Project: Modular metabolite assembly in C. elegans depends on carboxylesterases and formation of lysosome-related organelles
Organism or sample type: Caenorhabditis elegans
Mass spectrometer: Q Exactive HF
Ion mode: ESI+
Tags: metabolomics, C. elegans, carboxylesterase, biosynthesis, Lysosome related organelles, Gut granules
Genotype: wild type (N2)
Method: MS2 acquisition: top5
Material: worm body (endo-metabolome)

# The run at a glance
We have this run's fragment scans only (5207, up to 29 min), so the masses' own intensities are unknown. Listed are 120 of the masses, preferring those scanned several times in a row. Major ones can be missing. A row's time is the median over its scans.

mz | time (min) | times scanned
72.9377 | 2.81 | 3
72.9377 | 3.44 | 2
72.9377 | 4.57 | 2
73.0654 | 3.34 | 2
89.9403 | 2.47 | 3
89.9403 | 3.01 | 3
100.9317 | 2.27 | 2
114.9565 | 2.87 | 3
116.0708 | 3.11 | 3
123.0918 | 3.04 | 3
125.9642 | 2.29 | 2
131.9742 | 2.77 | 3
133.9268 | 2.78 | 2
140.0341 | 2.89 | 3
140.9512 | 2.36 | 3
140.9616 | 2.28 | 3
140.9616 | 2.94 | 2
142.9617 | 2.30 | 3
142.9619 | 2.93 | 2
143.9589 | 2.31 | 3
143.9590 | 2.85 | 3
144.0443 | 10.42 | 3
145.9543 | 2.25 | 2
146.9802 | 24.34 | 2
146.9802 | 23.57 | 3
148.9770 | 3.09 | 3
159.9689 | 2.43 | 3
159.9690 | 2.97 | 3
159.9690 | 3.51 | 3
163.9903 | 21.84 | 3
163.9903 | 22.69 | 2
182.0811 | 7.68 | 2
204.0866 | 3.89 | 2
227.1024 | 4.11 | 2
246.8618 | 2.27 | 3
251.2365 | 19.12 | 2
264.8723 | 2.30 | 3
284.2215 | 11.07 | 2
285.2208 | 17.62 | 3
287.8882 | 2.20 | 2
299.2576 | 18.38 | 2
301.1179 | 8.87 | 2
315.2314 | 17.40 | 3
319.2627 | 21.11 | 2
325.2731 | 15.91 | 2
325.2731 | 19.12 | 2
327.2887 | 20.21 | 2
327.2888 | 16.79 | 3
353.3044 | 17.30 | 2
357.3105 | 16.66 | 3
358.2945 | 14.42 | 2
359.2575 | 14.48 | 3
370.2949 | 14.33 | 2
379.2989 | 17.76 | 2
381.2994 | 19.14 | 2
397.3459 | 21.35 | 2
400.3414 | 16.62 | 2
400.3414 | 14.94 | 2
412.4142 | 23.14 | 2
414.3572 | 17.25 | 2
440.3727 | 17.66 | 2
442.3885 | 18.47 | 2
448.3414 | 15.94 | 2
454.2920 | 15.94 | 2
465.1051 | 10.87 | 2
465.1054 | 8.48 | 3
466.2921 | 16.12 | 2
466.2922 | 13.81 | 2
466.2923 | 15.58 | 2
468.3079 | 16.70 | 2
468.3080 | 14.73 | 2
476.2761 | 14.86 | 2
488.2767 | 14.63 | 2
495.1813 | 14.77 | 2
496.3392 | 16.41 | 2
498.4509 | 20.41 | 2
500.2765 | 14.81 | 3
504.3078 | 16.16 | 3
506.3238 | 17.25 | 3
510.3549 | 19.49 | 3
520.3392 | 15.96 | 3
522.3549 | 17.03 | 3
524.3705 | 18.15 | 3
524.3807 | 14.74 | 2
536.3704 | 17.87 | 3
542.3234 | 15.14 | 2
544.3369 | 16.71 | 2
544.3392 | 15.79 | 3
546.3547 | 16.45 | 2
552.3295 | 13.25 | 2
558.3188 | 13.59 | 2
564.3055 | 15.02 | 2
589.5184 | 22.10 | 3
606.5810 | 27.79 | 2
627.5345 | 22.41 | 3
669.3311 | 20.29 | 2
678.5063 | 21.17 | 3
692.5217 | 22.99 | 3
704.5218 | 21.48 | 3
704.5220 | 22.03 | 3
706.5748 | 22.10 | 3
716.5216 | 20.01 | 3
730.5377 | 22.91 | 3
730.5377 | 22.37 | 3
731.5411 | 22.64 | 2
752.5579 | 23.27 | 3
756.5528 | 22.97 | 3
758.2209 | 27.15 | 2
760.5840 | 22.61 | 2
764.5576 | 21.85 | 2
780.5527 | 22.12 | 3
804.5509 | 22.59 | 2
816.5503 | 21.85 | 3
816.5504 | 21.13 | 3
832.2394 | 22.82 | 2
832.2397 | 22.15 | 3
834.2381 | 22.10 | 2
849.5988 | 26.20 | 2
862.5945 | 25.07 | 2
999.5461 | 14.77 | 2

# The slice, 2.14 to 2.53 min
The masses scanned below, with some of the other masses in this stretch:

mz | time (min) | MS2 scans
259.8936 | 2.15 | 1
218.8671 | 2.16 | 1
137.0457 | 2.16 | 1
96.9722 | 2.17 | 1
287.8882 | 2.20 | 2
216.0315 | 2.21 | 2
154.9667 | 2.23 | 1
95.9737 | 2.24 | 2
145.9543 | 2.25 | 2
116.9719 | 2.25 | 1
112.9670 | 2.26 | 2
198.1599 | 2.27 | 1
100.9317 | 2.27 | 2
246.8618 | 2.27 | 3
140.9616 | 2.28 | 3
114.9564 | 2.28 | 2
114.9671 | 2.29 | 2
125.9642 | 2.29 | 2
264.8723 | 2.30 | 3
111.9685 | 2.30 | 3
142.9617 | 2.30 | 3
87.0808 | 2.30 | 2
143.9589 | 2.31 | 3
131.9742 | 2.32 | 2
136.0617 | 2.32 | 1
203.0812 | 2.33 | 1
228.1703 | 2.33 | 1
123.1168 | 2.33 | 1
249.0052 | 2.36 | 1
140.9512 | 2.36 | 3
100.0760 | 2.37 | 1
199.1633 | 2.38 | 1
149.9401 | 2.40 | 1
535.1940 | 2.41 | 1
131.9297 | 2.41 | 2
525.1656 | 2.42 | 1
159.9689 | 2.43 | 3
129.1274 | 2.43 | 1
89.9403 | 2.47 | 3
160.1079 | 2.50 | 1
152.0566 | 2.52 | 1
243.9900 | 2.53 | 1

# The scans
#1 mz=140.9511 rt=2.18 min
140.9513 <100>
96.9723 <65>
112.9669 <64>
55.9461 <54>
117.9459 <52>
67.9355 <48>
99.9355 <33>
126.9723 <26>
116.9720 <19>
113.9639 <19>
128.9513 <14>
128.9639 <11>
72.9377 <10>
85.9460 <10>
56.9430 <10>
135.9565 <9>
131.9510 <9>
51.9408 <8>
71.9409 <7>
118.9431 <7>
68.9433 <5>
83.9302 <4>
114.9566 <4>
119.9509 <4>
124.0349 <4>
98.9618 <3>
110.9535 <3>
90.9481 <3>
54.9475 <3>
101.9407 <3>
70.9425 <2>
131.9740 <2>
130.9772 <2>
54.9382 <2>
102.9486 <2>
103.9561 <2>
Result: Reads as inorganic or metal-containing ion. Estimated probability 0.80.

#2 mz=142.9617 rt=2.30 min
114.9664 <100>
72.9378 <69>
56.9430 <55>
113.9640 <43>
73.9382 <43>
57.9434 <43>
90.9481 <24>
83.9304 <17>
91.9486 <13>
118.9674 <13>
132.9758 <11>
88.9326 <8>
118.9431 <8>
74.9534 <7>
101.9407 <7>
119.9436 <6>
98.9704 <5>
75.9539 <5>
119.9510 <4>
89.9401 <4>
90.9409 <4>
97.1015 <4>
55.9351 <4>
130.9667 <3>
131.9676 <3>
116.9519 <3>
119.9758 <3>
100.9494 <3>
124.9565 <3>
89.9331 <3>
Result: Reads as inorganic or metal-containing ion. Estimated probability 0.80.

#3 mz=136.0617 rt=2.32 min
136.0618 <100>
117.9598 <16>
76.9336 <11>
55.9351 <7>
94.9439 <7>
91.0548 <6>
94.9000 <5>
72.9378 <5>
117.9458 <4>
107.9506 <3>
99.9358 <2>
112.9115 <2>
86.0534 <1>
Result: Tentative composition C5H6N5+. This spectrum alone may not be enough to confirm it.

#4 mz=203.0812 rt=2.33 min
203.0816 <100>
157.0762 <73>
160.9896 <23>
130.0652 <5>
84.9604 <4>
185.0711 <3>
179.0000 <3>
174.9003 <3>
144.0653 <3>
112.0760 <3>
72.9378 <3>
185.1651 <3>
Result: Tentative composition C11H11N2O2+. This spectrum alone may not be enough to confirm it. Estimated probability 0.83.
Peaks: 203.0816 precursor; 185.0711 C11H9N2O+ (H2O lost); 157.0762 C10H9N2+ (CH2O2 lost); 130.0652 C9H8N+ (C2H3NO2 lost)

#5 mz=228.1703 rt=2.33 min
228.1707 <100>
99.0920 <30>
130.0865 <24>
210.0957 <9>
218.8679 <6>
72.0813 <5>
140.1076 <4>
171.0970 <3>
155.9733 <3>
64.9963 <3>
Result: Ranked ion formulas (unconfirmed): C11H22N3O2+, score 0.47. Fragments with one fitting formula: 140.1076 C8H14NO+, 130.0865 C6H12NO2+, 99.0920 C5H11N2+, 72.0813 C4H10N+.

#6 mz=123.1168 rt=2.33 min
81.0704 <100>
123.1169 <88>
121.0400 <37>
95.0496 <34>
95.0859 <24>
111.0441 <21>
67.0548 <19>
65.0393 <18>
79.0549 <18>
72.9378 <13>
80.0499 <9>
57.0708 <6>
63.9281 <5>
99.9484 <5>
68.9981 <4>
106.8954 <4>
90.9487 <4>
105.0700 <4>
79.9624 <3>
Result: Composition C9H15+; not identified further. This scan alone may not settle the call. Estimated probability 0.98.
Peaks: 123.1169 precursor; 95.0859 C7H11+ (C2H4 lost); 81.0704 C6H9+ (C3H6 lost); 79.0549 C6H7+ (C3H8 lost); 67.0548 C5H7+ (C4H8 lost); 65.0393 C5H5+ (C4H10 lost); 57.0708 C4H9+ (C5H6 lost)

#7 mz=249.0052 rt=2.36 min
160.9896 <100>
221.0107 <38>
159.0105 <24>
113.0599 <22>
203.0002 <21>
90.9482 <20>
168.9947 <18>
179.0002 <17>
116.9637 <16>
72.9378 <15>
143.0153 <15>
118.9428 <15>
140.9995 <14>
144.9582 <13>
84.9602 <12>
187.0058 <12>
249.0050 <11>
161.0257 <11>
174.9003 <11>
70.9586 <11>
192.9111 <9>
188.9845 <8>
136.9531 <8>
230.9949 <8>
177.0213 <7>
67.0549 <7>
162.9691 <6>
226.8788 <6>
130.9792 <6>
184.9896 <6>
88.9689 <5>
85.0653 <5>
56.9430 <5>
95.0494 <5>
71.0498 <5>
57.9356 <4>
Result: Likely iron adduct ion: FeC8H12NO3Na+. Estimated probability 0.82.

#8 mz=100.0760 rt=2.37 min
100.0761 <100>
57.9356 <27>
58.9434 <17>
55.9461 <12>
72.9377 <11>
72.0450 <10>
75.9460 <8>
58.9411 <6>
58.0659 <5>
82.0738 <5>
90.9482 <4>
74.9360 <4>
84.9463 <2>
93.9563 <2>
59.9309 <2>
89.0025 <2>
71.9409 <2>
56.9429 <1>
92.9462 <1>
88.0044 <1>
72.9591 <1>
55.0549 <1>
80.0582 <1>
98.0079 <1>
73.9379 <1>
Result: Tentative composition C5H10NO+. Another ion of the same compound would help confirm this.

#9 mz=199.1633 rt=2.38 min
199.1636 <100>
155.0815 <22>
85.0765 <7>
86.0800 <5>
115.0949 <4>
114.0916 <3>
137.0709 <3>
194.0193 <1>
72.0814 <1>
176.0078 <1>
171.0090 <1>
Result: Composition C10H20N3O+; not identified further. The selected precursor is its M+1 isotope peak.

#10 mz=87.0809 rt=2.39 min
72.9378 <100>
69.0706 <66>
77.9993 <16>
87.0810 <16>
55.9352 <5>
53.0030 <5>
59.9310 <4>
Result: Neutral losses: H2O to 69.0706. Fragments with one fitting formula: 69.0706 C5H9+.

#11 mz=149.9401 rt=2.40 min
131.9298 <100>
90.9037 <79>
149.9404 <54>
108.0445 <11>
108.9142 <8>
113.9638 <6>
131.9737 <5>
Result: Reads as inorganic or metal-containing ion. Estimated probability 0.80.

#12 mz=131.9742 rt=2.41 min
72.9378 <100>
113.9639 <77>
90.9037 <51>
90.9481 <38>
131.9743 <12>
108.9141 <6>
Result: Likely iron adduct ion: FeC2H6NO2+. Estimated probability 0.97.

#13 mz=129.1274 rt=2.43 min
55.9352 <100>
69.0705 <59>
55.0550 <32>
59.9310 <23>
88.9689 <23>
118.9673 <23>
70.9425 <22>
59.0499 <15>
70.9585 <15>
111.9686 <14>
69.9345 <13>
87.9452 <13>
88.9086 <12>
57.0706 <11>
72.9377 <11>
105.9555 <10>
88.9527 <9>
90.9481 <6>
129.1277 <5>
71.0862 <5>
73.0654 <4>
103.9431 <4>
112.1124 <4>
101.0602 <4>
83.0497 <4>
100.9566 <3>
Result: C8H17O+; most likely C8H16O as [M+H]+. No structure assigned.

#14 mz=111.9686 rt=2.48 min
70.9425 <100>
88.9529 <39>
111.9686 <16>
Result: Reads as inorganic or metal-containing ion. Estimated probability 0.80.

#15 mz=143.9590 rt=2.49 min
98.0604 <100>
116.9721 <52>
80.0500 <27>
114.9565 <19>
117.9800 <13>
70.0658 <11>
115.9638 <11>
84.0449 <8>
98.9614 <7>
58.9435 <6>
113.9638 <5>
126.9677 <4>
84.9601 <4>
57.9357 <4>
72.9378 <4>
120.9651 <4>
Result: Reads as inorganic or metal-containing ion. Estimated probability 0.80.

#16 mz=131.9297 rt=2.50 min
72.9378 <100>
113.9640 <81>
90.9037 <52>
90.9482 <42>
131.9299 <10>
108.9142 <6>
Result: Reads as inorganic or metal-containing ion. Estimated probability 0.80.

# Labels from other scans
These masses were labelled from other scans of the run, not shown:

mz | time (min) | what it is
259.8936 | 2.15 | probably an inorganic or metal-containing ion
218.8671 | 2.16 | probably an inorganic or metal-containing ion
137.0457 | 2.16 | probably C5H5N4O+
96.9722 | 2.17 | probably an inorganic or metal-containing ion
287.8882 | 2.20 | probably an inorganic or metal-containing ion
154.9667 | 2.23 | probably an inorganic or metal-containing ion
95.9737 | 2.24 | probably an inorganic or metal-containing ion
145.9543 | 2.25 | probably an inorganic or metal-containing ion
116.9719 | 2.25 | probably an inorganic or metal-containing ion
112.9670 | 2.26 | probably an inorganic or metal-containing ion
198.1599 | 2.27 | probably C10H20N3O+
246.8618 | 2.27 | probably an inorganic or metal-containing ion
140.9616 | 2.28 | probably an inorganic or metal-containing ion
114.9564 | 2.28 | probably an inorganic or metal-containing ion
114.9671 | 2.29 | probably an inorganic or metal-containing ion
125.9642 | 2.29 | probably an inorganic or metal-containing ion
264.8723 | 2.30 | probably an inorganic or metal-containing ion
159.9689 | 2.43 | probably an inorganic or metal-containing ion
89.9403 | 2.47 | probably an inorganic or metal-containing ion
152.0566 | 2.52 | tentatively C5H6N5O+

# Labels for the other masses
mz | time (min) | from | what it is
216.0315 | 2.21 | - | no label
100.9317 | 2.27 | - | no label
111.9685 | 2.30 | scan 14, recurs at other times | probably an inorganic or metal-containing ion (perhaps background, or a peak's tail)
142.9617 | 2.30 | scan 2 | probably an inorganic or metal-containing ion
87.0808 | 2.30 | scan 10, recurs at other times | no label (perhaps background, or a peak's tail)
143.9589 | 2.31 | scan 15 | probably an inorganic or metal-containing ion
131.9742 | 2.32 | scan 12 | probably an iron adduct ion
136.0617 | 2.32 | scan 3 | tentatively C5H6N5+
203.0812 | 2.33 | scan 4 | tentatively C11H11N2O2+
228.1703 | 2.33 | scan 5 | no label
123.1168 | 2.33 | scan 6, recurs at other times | probably C9H15+ (perhaps background, or a peak's tail)
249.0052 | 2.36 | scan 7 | probably an iron adduct ion
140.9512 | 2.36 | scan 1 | probably an inorganic or metal-containing ion
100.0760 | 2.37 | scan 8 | tentatively C5H10NO+
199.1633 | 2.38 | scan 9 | perhaps an isotope peak of C10H20N3O+
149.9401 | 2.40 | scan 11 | probably an inorganic or metal-containing ion
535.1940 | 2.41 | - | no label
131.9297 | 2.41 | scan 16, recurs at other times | probably an inorganic or metal-containing ion (perhaps background, or a peak's tail)
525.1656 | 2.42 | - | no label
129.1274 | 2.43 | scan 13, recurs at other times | probably C8H16O [M+H]+ (perhaps background, or a peak's tail)
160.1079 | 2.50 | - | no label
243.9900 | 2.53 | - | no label